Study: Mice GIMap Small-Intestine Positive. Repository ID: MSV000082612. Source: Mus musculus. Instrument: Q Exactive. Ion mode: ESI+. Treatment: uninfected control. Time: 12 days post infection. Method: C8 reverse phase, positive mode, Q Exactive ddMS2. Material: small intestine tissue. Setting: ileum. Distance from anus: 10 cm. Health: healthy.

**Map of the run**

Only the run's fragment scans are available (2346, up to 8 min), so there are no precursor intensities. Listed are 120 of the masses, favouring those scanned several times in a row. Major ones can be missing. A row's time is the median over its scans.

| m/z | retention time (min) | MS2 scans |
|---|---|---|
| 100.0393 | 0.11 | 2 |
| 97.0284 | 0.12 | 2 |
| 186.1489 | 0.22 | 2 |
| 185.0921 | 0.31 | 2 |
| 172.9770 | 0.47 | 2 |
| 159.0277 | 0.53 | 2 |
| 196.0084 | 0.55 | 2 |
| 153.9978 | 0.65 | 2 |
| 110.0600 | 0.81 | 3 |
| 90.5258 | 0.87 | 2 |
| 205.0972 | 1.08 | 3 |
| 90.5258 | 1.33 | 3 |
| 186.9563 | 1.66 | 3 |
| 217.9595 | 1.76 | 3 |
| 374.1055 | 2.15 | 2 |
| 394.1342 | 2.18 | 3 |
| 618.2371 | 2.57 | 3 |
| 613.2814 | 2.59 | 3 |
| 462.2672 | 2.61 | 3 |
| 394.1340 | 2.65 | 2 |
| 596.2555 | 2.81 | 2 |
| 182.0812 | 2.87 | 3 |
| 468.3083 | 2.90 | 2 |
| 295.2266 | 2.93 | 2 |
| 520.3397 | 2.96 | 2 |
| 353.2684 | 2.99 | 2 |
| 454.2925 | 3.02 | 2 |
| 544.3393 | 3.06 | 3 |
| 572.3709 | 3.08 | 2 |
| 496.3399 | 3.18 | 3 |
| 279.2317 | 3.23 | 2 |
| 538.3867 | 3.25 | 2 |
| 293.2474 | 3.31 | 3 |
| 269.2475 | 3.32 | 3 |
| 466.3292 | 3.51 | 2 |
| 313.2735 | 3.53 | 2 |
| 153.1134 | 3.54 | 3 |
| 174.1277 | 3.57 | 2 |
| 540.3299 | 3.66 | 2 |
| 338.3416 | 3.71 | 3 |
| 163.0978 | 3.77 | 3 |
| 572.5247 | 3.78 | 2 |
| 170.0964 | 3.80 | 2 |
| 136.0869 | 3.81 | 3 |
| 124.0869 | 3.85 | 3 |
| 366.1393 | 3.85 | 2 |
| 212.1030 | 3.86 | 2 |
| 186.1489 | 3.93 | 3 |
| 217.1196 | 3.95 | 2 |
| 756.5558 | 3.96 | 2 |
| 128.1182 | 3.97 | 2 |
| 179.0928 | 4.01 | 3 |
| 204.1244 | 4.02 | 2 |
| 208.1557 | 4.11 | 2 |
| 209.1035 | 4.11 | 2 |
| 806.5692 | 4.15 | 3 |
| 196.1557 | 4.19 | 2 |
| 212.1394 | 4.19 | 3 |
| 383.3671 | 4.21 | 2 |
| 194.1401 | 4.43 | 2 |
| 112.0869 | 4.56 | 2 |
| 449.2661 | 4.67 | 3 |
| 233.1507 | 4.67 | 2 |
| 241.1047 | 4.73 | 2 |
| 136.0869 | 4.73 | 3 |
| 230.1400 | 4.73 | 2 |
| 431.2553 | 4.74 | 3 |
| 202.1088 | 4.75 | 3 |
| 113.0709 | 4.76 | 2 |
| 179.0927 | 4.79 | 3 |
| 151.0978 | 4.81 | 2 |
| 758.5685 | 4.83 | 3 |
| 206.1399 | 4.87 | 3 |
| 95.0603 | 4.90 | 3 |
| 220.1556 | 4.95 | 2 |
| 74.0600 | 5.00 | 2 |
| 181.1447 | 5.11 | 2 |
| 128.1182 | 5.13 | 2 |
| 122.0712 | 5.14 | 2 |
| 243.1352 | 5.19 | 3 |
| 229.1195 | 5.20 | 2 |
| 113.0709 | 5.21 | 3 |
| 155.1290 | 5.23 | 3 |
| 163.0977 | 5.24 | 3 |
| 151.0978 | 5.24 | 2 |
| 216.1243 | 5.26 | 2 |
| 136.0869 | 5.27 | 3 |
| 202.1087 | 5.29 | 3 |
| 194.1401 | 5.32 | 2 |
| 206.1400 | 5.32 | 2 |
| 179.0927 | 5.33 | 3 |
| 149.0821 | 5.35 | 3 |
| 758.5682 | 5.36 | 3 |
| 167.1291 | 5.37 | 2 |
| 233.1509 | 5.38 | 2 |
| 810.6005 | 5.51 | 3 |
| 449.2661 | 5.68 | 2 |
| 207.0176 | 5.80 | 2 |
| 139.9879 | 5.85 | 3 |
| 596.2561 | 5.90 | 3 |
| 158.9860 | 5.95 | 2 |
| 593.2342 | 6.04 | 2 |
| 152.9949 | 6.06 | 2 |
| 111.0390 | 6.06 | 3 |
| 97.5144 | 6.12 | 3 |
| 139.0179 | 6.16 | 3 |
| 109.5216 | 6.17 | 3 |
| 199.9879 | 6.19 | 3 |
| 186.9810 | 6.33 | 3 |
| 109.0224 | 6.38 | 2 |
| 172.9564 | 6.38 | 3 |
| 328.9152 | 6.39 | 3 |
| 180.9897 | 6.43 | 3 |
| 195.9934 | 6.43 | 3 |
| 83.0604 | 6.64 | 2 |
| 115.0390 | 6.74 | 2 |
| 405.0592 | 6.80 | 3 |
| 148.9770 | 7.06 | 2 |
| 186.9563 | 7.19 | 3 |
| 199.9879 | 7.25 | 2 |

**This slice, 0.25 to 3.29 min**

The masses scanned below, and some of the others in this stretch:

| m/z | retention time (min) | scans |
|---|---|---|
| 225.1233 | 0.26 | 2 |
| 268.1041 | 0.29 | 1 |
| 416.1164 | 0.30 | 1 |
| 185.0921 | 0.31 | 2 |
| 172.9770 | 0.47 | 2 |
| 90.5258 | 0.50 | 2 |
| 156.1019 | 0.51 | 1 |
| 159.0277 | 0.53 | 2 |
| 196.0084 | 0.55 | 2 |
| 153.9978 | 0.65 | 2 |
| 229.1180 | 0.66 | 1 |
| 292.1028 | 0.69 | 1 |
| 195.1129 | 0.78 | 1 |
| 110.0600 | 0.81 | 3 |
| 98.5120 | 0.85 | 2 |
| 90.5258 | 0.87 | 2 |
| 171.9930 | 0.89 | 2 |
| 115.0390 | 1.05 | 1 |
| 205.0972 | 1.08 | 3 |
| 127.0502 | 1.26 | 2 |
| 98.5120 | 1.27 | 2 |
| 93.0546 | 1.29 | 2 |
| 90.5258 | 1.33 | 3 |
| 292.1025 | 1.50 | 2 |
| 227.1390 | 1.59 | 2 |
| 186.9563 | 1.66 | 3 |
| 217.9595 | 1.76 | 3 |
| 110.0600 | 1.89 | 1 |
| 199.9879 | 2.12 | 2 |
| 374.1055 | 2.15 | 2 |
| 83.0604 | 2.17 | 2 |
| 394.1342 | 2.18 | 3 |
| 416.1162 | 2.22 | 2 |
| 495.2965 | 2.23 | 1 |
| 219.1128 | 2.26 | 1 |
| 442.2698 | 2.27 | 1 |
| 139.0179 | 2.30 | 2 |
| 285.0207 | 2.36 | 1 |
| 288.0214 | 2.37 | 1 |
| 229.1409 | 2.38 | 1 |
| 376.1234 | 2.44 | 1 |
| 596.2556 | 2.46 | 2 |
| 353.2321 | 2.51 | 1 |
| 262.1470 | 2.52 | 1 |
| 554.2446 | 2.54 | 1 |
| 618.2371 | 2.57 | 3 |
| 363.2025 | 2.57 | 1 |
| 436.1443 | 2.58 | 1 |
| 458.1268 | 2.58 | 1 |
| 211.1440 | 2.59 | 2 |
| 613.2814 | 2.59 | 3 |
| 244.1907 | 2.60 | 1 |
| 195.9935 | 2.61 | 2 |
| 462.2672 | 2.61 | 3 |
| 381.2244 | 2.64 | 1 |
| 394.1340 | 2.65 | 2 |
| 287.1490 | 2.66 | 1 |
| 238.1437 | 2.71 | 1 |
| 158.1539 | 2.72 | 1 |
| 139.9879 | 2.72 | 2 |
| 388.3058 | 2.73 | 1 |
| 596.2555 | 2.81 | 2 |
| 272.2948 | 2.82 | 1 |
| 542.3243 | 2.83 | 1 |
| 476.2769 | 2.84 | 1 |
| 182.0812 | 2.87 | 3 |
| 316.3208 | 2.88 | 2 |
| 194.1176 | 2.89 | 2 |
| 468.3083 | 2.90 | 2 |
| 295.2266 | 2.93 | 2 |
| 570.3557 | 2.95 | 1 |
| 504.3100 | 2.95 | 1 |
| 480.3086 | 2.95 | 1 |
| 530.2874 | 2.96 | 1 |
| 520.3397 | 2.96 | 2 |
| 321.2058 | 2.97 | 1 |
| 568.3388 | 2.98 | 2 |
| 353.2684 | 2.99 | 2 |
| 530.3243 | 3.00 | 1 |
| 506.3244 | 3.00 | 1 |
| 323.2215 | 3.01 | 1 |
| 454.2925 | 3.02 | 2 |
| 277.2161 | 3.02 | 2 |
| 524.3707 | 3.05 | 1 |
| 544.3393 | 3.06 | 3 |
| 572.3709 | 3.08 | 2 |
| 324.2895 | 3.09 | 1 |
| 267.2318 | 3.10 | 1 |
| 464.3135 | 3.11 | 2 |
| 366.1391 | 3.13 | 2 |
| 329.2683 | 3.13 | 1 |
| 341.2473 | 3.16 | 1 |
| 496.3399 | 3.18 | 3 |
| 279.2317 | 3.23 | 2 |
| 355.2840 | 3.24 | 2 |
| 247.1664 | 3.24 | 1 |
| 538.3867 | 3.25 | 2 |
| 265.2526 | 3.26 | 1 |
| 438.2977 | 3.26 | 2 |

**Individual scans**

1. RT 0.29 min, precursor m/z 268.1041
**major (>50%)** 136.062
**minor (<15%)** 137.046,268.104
Likely formula C10H13N5O4 ([M+H]+, ion C10H14N5O4+). Confidence 0.98.
Fragment ions:
- 136.062 C5H6N5+
- 137.046 C5H5N4O+
- 268.104 C10H14N5O4+ precursor
Possible structures for C10H13N5O4 [M+H]+ (probability):
- Adenosine, Nc1ncnc2c1ncn2C1OC(CO)C(O)C1O (28%)
- none of these (72%)

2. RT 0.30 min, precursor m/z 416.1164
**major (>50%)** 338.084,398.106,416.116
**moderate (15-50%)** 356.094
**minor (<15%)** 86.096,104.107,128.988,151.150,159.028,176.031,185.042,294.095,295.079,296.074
Likely formula C15H23NO11 ([M+Na]+, ion C15H23NNaO11+). Confidence 0.95.
Fragment ions:
- 86.096 C5H12N+
- 104.107 C5H14NO+
- 176.031 C7H7NNaO3+
- 185.042 C6H10NaO5+
- 294.095 C12H17NNaO6+
- 295.079 C12H16NaO7+
- 338.084 C13H17NNaO8+ loss of C2H6O3
- 398.106 C15H21NNaO10+ loss of H2O
- 416.116 C15H23NNaO11+ precursor
Possible structures for C15H23NO11 [M+Na]+ (probability):
- CC(=O)NC1C(O)CC(O)(C(=O)O)OC1C(O)C(COC(C)=O)OC(C)=O (8%)
- CC(=O)NC1C(O)CC(O)(C(=O)O)OC1C(OC(C)=O)C(O)COC(C)=O (8%)
- none of these (84%)

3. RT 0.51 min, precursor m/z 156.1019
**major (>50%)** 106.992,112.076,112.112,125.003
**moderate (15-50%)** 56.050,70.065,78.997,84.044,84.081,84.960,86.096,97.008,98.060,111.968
The ion is C8H14NO2+. Confidence 0.97.
Fragment ions:
- 56.050 C3H6N+
- 70.065 C4H8N+ loss of C4H6O2
- 84.044 C4H6NO+ loss of C4H8O
- 84.081 C5H10N+ loss of C3H4O2
- 86.096 C5H12N+ loss of C3H2O2
- 98.060 C5H8NO+ loss of C3H6O
- 112.076 C6H10NO+ loss of C2H4O
- 112.112 C7H14N+ loss of CO2
Possible structures for C8H15NO3 [M+H-H2O]+ (probability):
- CC(=O)CC(C)NC(C)C(=O)O (5%)
- N-acetyl-l-leucine, CC(=O)NC(CC(C)C)C(=O)O (5%)
- none of these (90%)

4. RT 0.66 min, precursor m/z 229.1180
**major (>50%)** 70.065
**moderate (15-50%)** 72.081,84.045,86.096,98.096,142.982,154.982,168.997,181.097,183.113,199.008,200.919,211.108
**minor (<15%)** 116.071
The ion is C10H17N2O4+. Confidence 0.93.
Fragment ions:
- 70.065 C4H8N+
- 72.081 C4H10N+
- 84.045 C4H6NO+
- 86.096 C5H12N+
- 98.096 C6H12N+
- 116.071 C5H10NO2+
- 181.097 C9H13N2O2+ loss of CH4O2
- 183.113 C9H15N2O2+ loss of CH2O2
- 211.108 C10H15N2O3+ loss of H2O

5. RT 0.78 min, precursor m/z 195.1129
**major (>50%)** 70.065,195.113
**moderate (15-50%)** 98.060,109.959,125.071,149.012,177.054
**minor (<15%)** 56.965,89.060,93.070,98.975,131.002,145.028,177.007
The ion is C10H15N2O2+. Confidence 0.93. Class: Carboxylic acids and derivatives.
Fragment ions:
- 70.065 C4H8N+
- 93.070 C7H9+
- 98.060 C5H8NO+ loss of C5H7NO
- 125.071 C6H9N2O+ loss of C4H6O
- 195.113 C10H15N2O2+ precursor
Possible structures for C10H14N2O2 [M+H]+ (probability):
- O=C1C2CCCN2C(=O)C2CCCN12 (29%)
- C=CCC1NC(=O)C2CCCN2C1=O (8%)
- 3,6-bis(prop-2-enyl)piperazine-2,5-dione, C=CCC1NC(=O)C(CC=C)NC1=O (4%)
- none of these (59%)

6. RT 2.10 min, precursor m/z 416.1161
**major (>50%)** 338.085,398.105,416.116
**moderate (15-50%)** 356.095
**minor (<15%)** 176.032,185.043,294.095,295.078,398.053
Likely formula C15H23NO11 ([M+Na]+, ion C15H23NNaO11+). Confidence 0.95.
Fragment ions:
- 294.095 C12H17NNaO6+
- 295.078 C12H16NaO7+
- 338.085 C13H17NNaO8+ loss of C2H6O3
- 356.095 C13H19NNaO9+ loss of C2H4O2
- 398.105 C15H21NNaO10+ loss of H2O
- 416.116 C15H23NNaO11+ precursor
Possible structures for C15H23NO11 [M+Na]+ (probability):
- CC(=O)NC1C(O)CC(O)(C(=O)O)OC1C(O)C(COC(C)=O)OC(C)=O (11%)
- CC(=O)NC1C(O)CC(O)(C(=O)O)OC1C(OC(C)=O)C(O)COC(C)=O (10%)
- none of these (79%)

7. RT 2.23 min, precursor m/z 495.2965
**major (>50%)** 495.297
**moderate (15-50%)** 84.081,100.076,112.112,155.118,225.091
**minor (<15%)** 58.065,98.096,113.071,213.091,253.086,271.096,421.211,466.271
Likely formula C28H38N4O4 ([M+H]+, ion C28H39N4O4+). Confidence 0.97.
Fragment ions:
- 58.065 C3H8N+
- 84.081 C5H10N+
- 98.096 C6H12N+
- 100.076 C5H10NO+
- 112.112 C7H14N+
- 113.071 C5H9N2O+
- 155.118 C8H15N2O+
- 213.091 C14H13O2+
- 225.091 C15H13O2+
- 253.086 C16H13O3+
- 271.096 C16H15O4+
- 421.211 C25H29N2O4+ loss of C3H10N2
- 466.271 C27H36N3O4+ loss of CH3N
- 495.297 C28H39N4O4+ precursor
Possible structures for C28H38N4O4 [M+H]+ (probability):
- O=C1CC2NCCCNCCCCN(CCCN1)C(=O)CCc1ccc(O)c(c1)Oc1ccc2cc1 (in silico) (17%)
- O=C1CC2NCCCNCCCCN(CCCN1)C(=O)C(Cc1ccc(O)cc1)c1cc2ccc1O (in silico) (3%)
- none of these (80%)

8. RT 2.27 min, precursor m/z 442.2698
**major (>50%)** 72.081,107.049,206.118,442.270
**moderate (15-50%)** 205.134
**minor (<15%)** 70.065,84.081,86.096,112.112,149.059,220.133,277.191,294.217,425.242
Likely formula C25H35N3O4 ([M+H]+, ion C25H36N3O4+). Confidence 0.98.
Fragment ions:
- 70.065 C4H8N+
- 72.081 C4H10N+
- 84.081 C5H10N+
- 86.096 C5H12N+
- 107.049 C7H7O+
- 112.112 C7H14N+
- 149.059 C9H9O2+
- 205.134 C12H17N2O+
- 206.118 C12H16NO2+
- 220.133 C13H18NO2+
- 277.191 C16H25N2O2+
- 294.217 C16H28N3O2+
- 425.242 C25H33N2O4+ loss of NH3
- 442.270 C25H36N3O4+ precursor
Possible structures for C25H35N3O4 [M+H]+ (probability):
- NCCCCN(CCCNC(=O)CCc1ccc(O)cc1)C(=O)CCc1ccc(O)cc1 (in silico) (17%)
- O=C(CCc1ccc(O)cc1)NCCCCNCCCNC(=O)CCc1ccc(O)cc1 (in silico) (3%)
- none of these (80%)

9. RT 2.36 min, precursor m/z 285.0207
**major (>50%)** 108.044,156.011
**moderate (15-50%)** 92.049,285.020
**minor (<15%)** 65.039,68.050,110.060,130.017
[M+H]+, C10H9ClN4O2S, Nc1ccc(S(=O)(=O)Nc2ccc(Cl)nn2)cc1, Sulfachloropyridazine [level 2].
Fragment ions:
- 65.039 C5H5+
- 68.050 C4H6N+
- 92.049 C6H6N+ from *c1ccc(N)cc1
- 108.044 C6H6NO+
- 110.060 C6H8NO+
- 130.017 C4H5ClN3+ from *Nc1ccc(Cl)nn1
- 156.011 C6H6NO2S+ from *S(=O)(=O)c1ccc(N)cc1
- 285.020 C10H10ClN4O2S+ precursor

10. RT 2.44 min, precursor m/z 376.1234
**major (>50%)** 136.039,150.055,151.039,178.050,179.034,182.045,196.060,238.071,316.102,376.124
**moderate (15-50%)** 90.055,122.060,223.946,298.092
The ion is C15H22NO10+. Confidence 1.00.
Fragment ions:
- 90.055 C3H8NO2+
- 122.060 C7H8NO+
- 136.039 C7H6NO2+
- 150.055 C8H8NO2+
- 151.039 C8H7O3+
- 178.050 C9H8NO3+
- 179.034 C9H7O4+
- 182.045 C8H8NO4+
- 196.060 C9H10NO4+
- 238.071 C11H12NO5+
- 298.092 C13H16NO7+ loss of C2H6O3
- 316.102 C13H18NO8+ loss of C2H4O2
- 376.124 C15H22NO10+ precursor

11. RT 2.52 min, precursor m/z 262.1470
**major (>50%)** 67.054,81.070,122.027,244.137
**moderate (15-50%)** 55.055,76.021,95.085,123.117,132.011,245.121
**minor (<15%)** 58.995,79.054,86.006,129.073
Likely formula C12H23NO3S ([M+H]+, ion C12H24NO3S+). Confidence 0.94.
Fragment ions:
- 55.055 C4H7+
- 58.995 C2H3S+
- 67.054 C5H7+
- 76.021 C2H6NS+
- 79.054 C6H7+
- 81.070 C6H9+
- 86.006 C3H4NS+
- 95.085 C7H11+
- 122.027 C3H8NO2S+
- 123.117 C9H15+
- 129.073 C7H13S+
- 132.011 C4H6NO2S+
- 244.137 C12H22NO2S+ loss of H2O
- 245.121 C12H21O3S+ loss of NH3
Possible structures for C12H23NO3S [M+H]+ (probability):
- CCCCCC(O)C=CCNC(CS)C(=O)O (18%)
- CCCCCCC(O)CC1NC(C(=O)O)CS1 (in silico) (13%)
- none of these (69%)

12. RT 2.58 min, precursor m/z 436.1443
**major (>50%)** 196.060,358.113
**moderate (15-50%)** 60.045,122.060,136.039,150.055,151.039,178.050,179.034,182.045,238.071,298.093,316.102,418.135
The ion is C17H26NO12+. Confidence 1.00.
Fragment ions:
- 60.045 C2H6NO+
- 122.060 C7H8NO+
- 136.039 C7H6NO2+
- 150.055 C8H8NO2+
- 151.039 C8H7O3+
- 178.050 C9H8NO3+
- 179.034 C9H7O4+
- 182.045 C8H8NO4+
- 196.060 C9H10NO4+
- 238.071 C11H12NO5+
- 298.093 C13H16NO7+
- 316.102 C13H18NO8+
- 358.113 C15H20NO9+ loss of C2H6O3
- 418.135 C17H24NO11+ loss of H2O

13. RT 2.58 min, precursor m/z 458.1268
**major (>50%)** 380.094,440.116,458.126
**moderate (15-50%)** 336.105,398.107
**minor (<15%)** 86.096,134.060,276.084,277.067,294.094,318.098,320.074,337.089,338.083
Likely formula C17H25NO12 ([M+Na]+, ion C17H25NNaO12+). Confidence 0.98.
Fragment ions:
- 86.096 C5H12N+
- 134.060 C8H8NO+
- 276.084 C12H15NNaO5+
- 277.067 C12H14NaO6+
- 294.094 C12H17NNaO6+
- 318.098 C16H16NO6+
- 320.074 C13H15NNaO7+
- 336.105 C14H19NNaO7+
- 337.089 C14H18NaO8+
- 380.094 C15H19NNaO9+ loss of C2H6O3
- 398.107 C17H20NO10+
- 440.116 C17H23NNaO11+ loss of H2O
- 458.126 C17H25NNaO12+ precursor
Possible structures for C17H25NO12 [M+Na]+ (probability):
- CC(=O)NC1C(OC(C)=O)CC(O)(C(=O)O)OC1C(O)C(COC(C)=O)OC(C)=O (11%)
- CC(=O)NC1C(OC(C)=O)CC(O)(C(=O)O)OC1C(OC(C)=O)C(O)COC(C)=O (7%)
- CC(=O)NC1C(O)CC(O)(C(=O)O)OC1C(OC(C)=O)C(COC(C)=O)OC(C)=O (6%)
- none of these (76%)

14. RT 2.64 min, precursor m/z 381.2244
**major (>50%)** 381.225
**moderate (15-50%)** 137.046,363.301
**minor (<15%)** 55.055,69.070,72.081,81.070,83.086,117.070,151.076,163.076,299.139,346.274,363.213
The ion is C19H34NaO6+. Another ion of the same compound would help confirm this.

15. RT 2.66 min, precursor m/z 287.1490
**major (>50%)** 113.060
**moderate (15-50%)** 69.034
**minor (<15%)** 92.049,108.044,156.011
[M+H]+ of C14H22O6; best candidate, uncertain: C=C(C)C(=O)OCCOCCOCCOC(=O)C(=C)C. Confidence 0.62.
Fragment ions:
- 69.034 C4H5O+
- 113.060 C6H9O2+
Possible structures for C14H22O6 [M+H]+ (probability):
- C=C(C)C(=O)OCCOCCOCCOC(=O)C(=C)C (62%)
- C=C(C)C(=O)OC(C)OCCOC(C)OC(=O)C(=C)C (7%)
- none of these (31%)

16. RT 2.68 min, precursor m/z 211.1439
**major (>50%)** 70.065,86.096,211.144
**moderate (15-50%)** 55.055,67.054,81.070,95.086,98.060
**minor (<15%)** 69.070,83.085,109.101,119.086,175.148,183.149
[M+H]+ of C11H18N2O2; probably Cyclo(proline-leucine), CC(C)CC1NC(=O)C2CCCN2C1=O or a near isomer. Confidence 0.83.
Fragment ions:
- 55.055 C4H7+
- 67.054 C5H7+
- 69.070 C5H9+
- 70.065 C4H8N+
- 81.070 C6H9+
- 83.085 C6H11+
- 86.096 C5H12N+
- 95.086 C7H11+
- 98.060 C5H8NO+
- 109.101 C8H13+
- 119.086 C9H11+ loss of C2H8N2O2
- 183.149 C10H19N2O+ loss of CO
- 211.144 C11H19N2O2+ precursor
Possible structures for C11H18N2O2 [M+H]+ (probability):
- Cyclo(proline-leucine), CC(C)CC1NC(=O)C2CCCN2C1=O (48%)
- none of these (52%)

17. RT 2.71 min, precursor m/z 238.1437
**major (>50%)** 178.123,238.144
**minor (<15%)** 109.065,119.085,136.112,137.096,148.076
Likely formula C13H19NO3 ([M+H]+, ion C13H20NO3+). Confidence 0.88.
Fragment ions:
- 109.065 C7H9O+
- 136.112 C9H14N+
- 137.096 C9H13O+
- 178.123 C11H16NO+ loss of C2H4O2
- 238.144 C13H20NO3+ precursor

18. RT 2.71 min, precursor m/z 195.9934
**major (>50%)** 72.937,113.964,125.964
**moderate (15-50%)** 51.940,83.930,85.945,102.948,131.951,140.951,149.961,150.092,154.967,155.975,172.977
Likely inorganic or metal-containing ion. Confidence 0.80.

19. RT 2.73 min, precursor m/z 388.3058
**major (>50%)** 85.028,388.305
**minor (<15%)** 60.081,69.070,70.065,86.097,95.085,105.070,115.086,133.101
acylcarnitine; CAR 14:0;O; C21H41NO5; [M+H]+.
Fragment ions:
- 60.081 C3H10N+
- 70.065 C4H8N+
- 85.028 C4H5O2+
- 95.085 C7H11+
- 105.070 C8H9+
- 388.305 C21H42NO5+ precursor

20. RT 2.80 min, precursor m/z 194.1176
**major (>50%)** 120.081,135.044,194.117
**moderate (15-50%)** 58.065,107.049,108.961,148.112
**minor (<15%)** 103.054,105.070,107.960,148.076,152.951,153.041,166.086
Likely formula C11H15NO2 ([M+H]+, ion C11H16NO2+). Confidence 0.82.
Fragment ions:
- 58.065 C3H8N+
- 103.054 C8H7+ loss of C3H9NO2
- 105.070 C8H9+ loss of C3H7NO2
- 107.049 C7H7O+ loss of C4H9NO
- 120.081 C8H10N+ loss of C3H6O2
- 135.044 C8H7O2+ loss of C3H9N
- 148.076 C9H10NO+ loss of C2H6O
- 148.112 C10H14N+ loss of CH2O2
- 166.086 C9H12NO2+ loss of C2H4
- 194.117 C11H16NO2+ precursor

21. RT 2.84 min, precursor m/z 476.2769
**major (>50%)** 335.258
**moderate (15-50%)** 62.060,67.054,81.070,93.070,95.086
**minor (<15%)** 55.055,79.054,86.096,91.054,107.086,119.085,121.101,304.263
Level 3: LPE 18:3 | C23H42NO7P | [M+H]+.
Fragment ions:
- 55.055 C4H7+
- 62.060 C2H8NO+
- 67.054 C5H7+
- 79.054 C6H7+
- 81.070 C6H9+
- 91.054 C7H7+
- 93.070 C7H9+
- 95.086 C7H11+
- 107.086 C8H11+
- 119.085 C9H11+
- 121.101 C9H13+
- 304.263 C20H34NO+
- 335.258 C21H35O3+

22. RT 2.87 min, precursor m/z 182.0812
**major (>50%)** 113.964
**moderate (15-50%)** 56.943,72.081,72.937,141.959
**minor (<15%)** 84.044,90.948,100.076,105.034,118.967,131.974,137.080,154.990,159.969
Best ion formula, uncertain: C9H12NO3+. Some main peaks are unassigned, so the spectrum may be mixed.

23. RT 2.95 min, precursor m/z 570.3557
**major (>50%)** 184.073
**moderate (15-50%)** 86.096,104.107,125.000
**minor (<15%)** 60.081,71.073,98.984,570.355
Level 3: LPC 22:5 | C30H52NO7P | [M+H]+. The chain is known only by its carbons and double bonds.
Fragment ions:
- 60.081 C3H10N+
- 86.096 C5H12N+
- 104.107 C5H14NO+
- 125.000 C2H6O4P+
- 184.073 C5H15NO4P+
- 570.355 C30H53NO7P+ precursor

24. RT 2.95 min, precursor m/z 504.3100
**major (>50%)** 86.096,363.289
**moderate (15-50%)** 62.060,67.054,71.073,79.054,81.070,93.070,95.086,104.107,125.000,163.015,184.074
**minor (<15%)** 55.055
The ion is C25H47NO7P+. Confidence 0.91.
Fragment ions:
- 55.055 C4H7+
- 62.060 C2H8NO+
- 67.054 C5H7+
- 79.054 C6H7+
- 81.070 C6H9+
- 86.096 C5H12N+
- 93.070 C7H9+
- 95.086 C7H11+
- 104.107 C5H14NO+
- 125.000 C2H6O4P+
- 163.015 C5H8O4P+
- 184.074 C5H15NO4P+
- 363.289 C23H39O3+

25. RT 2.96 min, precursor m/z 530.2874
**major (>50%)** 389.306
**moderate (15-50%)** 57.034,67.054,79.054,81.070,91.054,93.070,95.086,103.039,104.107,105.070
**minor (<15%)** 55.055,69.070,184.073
Best ion formula, uncertain: C26H45NO8P+. Confidence 0.60.
Fragment ions:
- 55.055 C4H7+
- 57.034 C3H5O+
- 67.054 C5H7+
- 69.070 C5H9+
- 79.054 C6H7+
- 81.070 C6H9+
- 91.054 C7H7+
- 93.070 C7H9+
- 95.086 C7H11+
- 103.039 C4H7O3+
- 104.107 C5H14NO+
- 105.070 C8H9+
- 184.073 C5H15NO4P+

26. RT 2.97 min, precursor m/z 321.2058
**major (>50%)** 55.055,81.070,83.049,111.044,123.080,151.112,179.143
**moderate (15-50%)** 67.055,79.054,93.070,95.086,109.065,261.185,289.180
The ion is C19H29O4+. Confidence 1.00.
Fragment ions:
- 55.055 C4H7+
- 67.055 C5H7+
- 79.054 C6H7+
- 81.070 C6H9+
- 83.049 C5H7O+
- 93.070 C7H9+
- 95.086 C7H11+
- 109.065 C7H9O+
- 111.044 C6H7O2+
- 123.080 C8H11O+
- 151.112 C10H15O+
- 179.143 C12H19O+
- 261.185 C17H25O2+ loss of C2H4O2
- 289.180 C18H25O3+ loss of CH4O

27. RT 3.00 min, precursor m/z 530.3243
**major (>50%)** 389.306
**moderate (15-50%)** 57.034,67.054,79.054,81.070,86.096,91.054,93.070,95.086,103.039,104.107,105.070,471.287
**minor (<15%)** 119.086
The ion is C27H49NO7P+. Confidence 0.97. Class: Glycerophospholipids.
Fragment ions:
- 57.034 C3H5O+
- 67.054 C5H7+
- 79.054 C6H7+
- 81.070 C6H9+
- 86.096 C5H12N+
- 91.054 C7H7+
- 93.070 C7H9+
- 95.086 C7H11+
- 103.039 C4H7O3+
- 104.107 C5H14NO+
- 105.070 C8H9+
- 119.086 C9H11+
- 471.287 C25H44O6P+ loss of C2H5NO

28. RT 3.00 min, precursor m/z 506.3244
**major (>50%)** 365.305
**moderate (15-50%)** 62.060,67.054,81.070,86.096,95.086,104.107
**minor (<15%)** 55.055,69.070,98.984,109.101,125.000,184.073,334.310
The ion is C25H49NO7P+. Confidence 1.00.
Fragment ions:
- 55.055 C4H7+
- 62.060 C2H8NO+
- 67.054 C5H7+
- 69.070 C5H9+
- 81.070 C6H9+
- 86.096 C5H12N+
- 95.086 C7H11+
- 98.984 H4O4P+
- 104.107 C5H14NO+
- 109.101 C8H13+
- 125.000 C2H6O4P+
- 184.073 C5H15NO4P+
- 334.310 C22H40NO+
- 365.305 C23H41O3+

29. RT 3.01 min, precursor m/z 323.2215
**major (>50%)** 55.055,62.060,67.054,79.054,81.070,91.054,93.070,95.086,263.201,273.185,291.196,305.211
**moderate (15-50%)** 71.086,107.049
The ion is C19H31O4+. Confidence 0.99.
Fragment ions:
- 55.055 C4H7+
- 67.054 C5H7+
- 71.086 C5H11+
- 79.054 C6H7+
- 81.070 C6H9+
- 91.054 C7H7+
- 93.070 C7H9+
- 95.086 C7H11+
- 107.049 C7H7O+
- 263.201 C17H27O2+ loss of C2H4O2
- 273.185 C18H25O2+
- 291.196 C18H27O3+ loss of CH4O
- 305.211 C19H29O3+ loss of H2O

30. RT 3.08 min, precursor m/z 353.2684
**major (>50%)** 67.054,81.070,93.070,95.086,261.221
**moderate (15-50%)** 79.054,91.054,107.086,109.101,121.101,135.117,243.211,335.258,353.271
A weak lead: MG 18:3, C21H36O4, [M+H]+. Confidence 0.57.
Fragment ions:
- 67.054 C5H7+
- 79.054 C6H7+
- 81.070 C6H9+
- 91.054 C7H7+
- 93.070 C7H9+
- 95.086 C7H11+
- 107.086 C8H11+
- 109.101 C8H13+
- 121.101 C9H13+
- 135.117 C10H15+
- 243.211 C18H27+
- 261.221 C18H29O+ loss of C3H8O3
- 335.258 C21H35O3+ loss of H2O
- 353.271 C21H37O4+ precursor

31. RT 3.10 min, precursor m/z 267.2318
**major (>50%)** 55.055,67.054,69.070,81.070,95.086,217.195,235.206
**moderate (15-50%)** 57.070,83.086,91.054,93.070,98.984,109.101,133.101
The ion is C17H31O2+. Confidence 1.00.
Fragment ions:
- 55.055 C4H7+
- 57.070 C4H9+
- 67.054 C5H7+
- 69.070 C5H9+
- 81.070 C6H9+
- 83.086 C6H11+
- 91.054 C7H7+
- 93.070 C7H9+
- 95.086 C7H11+
- 109.101 C8H13+
- 133.101 C10H13+
- 217.195 C16H25+
- 235.206 C16H27O+ loss of CH4O

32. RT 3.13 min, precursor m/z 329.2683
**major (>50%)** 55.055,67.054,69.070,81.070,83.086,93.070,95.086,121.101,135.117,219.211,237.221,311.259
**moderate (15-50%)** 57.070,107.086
A weak lead: MG 16:1, C19H36O4, [M+H]+. Confidence 0.52.
Fragment ions:
- 55.055 C4H7+
- 57.070 C4H9+
- 67.054 C5H7+
- 69.070 C5H9+
- 81.070 C6H9+
- 83.086 C6H11+
- 93.070 C7H9+
- 95.086 C7H11+
- 107.086 C8H11+
- 121.101 C9H13+
- 135.117 C10H15+
- 219.211 C16H27+
- 237.221 C16H29O+ loss of C3H8O3

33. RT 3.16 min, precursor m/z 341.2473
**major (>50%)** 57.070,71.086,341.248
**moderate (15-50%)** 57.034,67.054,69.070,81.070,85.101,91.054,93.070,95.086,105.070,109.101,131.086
Best ion formula, uncertain: C23H33O2+. Confidence 0.57.
Fragment ions:
- 57.034 C3H5O+
- 57.070 C4H9+
- 67.054 C5H7+
- 69.070 C5H9+
- 71.086 C5H11+
- 81.070 C6H9+
- 85.101 C6H13+
- 91.054 C7H7+
- 93.070 C7H9+
- 95.086 C7H11+
- 105.070 C8H9+
- 109.101 C8H13+
- 131.086 C10H11+
- 341.248 C23H33O2+ precursor

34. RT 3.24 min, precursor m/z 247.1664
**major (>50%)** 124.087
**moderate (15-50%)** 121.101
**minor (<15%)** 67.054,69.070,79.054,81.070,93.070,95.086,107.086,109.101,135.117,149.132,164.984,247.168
The ion is C12H19N6+. Confidence 0.98.
Fragment ions:
- 67.054 C5H7+
- 69.070 C5H9+
- 79.054 C6H7+
- 81.070 C6H9+
- 93.070 C7H9+
- 95.086 C7H11+
- 107.086 C8H11+
- 109.101 C8H13+
- 124.087 C6H10N3+
- 247.168 C12H19N6+ precursor

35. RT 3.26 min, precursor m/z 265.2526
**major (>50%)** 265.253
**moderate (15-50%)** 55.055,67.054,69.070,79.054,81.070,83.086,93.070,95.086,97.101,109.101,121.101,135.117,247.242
The ion is C18H33O+. Confidence 1.00.
Fragment ions:
- 55.055 C4H7+
- 67.054 C5H7+
- 69.070 C5H9+
- 79.054 C6H7+
- 81.070 C6H9+
- 83.086 C6H11+
- 93.070 C7H9+
- 95.086 C7H11+
- 97.101 C7H13+
- 109.101 C8H13+
- 121.101 C9H13+
- 135.117 C10H15+
- 247.242 C18H31+ loss of H2O
- 265.253 C18H33O+ precursor

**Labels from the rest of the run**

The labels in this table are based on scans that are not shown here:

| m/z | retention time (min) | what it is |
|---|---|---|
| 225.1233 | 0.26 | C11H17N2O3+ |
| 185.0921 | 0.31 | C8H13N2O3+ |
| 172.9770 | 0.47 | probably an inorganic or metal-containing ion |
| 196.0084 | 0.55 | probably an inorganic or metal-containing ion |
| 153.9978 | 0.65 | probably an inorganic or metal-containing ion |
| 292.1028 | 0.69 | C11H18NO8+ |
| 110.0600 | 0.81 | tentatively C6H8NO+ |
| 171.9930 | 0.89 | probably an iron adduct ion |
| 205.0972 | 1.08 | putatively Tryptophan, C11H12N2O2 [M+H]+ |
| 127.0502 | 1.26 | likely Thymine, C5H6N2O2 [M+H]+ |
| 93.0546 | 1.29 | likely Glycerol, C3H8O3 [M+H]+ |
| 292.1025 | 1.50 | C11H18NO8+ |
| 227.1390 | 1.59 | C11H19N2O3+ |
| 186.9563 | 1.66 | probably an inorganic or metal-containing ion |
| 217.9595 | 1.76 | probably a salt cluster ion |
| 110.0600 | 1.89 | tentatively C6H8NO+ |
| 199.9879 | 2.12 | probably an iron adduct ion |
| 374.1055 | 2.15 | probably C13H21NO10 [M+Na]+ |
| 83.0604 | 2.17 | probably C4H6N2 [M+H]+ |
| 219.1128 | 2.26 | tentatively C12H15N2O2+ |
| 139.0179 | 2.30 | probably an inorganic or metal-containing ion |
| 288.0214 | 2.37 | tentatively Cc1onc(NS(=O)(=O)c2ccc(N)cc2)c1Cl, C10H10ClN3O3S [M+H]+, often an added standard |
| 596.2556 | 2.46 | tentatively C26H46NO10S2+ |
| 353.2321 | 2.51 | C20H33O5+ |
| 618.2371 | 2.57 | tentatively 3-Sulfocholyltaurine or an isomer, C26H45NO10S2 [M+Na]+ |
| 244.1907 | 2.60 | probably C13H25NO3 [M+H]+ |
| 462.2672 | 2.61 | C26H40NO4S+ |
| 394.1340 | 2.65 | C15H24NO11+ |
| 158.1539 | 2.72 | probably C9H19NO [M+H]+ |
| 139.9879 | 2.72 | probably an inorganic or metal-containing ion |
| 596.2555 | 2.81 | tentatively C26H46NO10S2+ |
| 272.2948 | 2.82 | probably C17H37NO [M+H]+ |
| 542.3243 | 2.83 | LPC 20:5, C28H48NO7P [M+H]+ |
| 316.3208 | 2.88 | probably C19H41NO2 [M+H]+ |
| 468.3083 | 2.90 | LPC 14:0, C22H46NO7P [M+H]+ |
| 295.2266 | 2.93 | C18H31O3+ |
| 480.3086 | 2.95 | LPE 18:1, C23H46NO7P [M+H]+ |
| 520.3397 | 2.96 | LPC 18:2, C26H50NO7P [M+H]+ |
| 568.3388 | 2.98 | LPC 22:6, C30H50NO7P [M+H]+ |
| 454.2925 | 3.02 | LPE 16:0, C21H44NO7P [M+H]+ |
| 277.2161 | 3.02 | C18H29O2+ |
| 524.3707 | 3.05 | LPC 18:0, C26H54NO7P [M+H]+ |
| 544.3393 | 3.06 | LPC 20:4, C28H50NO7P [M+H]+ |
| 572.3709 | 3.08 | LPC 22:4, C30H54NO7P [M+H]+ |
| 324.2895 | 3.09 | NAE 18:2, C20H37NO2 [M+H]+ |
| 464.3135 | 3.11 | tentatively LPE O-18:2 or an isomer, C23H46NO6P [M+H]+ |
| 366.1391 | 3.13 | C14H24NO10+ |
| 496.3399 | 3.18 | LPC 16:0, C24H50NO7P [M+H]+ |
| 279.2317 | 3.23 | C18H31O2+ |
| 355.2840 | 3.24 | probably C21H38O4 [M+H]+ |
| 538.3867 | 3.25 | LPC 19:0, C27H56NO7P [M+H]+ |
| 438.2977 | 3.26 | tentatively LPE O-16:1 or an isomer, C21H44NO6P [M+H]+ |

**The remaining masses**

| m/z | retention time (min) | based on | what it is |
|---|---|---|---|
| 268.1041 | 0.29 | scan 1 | probably C10H13N5O4 [M+H]+ |
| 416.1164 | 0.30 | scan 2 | probably C15H23NO11 [M+Na]+ |
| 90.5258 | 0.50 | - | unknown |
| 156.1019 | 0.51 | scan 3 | C8H14NO2+ |
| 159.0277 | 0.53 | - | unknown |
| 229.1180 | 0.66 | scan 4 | C10H17N2O4+ |
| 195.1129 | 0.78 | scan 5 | C10H15N2O2+ |
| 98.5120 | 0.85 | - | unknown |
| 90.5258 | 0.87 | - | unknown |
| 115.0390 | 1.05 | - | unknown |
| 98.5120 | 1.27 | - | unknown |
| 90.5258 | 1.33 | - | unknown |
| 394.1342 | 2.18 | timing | probably [M+H]+ of the molecule that gives 416.1162 (C15H23NO11) |
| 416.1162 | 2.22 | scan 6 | probably C15H23NO11 [M+Na]+ |
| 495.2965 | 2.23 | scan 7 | probably C28H38N4O4 [M+H]+ |
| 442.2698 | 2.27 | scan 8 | probably C25H35N3O4 [M+H]+ |
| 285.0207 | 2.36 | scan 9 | putatively Sulfachloropyridazine, C10H9ClN4O2S [M+H]+, often an added standard |
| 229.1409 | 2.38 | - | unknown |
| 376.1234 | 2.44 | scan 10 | C15H22NO10+ |
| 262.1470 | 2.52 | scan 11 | probably C12H23NO3S [M+H]+ |
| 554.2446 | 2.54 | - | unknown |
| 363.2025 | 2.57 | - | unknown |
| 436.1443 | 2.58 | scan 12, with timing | probably [M+H]+ of the molecule that gives 458.1268 (C17H25NO12) |
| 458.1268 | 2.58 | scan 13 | probably C17H25NO12 [M+Na]+ |
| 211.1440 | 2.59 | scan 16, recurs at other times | likely Cyclo(proline-leucine) or an isomer, C11H18N2O2 [M+H]+ (perhaps background, or a peak's tail) |
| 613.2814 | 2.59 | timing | probably [M+NH4]+ of the molecule that gives 618.2371 (tentatively 3-Sulfocholyltaurine or an isomer) |
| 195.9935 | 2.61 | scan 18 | probably an inorganic or metal-containing ion |
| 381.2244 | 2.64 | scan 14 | probably C19H34NaO6+ |
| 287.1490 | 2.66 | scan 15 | tentatively C=C(C)C(=O)OCCOCCOCCOC(=O)C(=C)C, C14H22O6 [M+H]+, usually a lab contaminant |
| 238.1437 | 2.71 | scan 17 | probably C13H19NO3 [M+H]+ |
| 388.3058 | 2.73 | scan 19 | CAR 14:0;O, C21H41NO5 [M+H]+ |
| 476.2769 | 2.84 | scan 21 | LPE 18:3, C23H42NO7P [M+H]+ |
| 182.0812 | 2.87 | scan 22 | tentatively C9H12NO3+ (the spectrum may be mixed) |
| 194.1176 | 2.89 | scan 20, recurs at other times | probably C11H15NO2 [M+H]+ (perhaps background, or a peak's tail) |
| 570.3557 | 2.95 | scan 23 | LPC 22:5, C30H52NO7P [M+H]+ |
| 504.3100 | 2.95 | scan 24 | C25H47NO7P+ |
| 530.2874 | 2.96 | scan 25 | tentatively C26H45NO8P+ |
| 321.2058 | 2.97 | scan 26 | C19H29O4+ |
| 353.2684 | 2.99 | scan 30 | tentatively MG 18:3, C21H36O4 [M+H]+ |
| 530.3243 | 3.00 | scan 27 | C27H49NO7P+ |
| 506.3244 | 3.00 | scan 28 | C25H49NO7P+ |
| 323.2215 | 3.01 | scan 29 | C19H31O4+ |
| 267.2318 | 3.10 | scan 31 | C17H31O2+ |
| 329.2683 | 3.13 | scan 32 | tentatively MG 16:1, C19H36O4 [M+H]+ |
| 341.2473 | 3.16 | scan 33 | tentatively C23H33O2+ |
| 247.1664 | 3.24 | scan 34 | C12H19N6+ |
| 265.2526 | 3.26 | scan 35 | C18H33O+ |

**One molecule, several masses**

- At 2.22 min, 2 masses probably come from one molecule, C15H23NO11: 416.1162 [M+Na]+ and 394.1342 [M+H]+.
- At 2.57 min, 2 masses probably come from one molecule, tentatively 3-Sulfocholyltaurine or an isomer (C26H45NO10S2): 618.2371 [M+Na]+ and 613.2814 [M+NH4]+.
- At 2.58 min, 2 masses probably come from one molecule, C17H25NO12: 458.1268 [M+Na]+ and 436.1443 [M+H]+.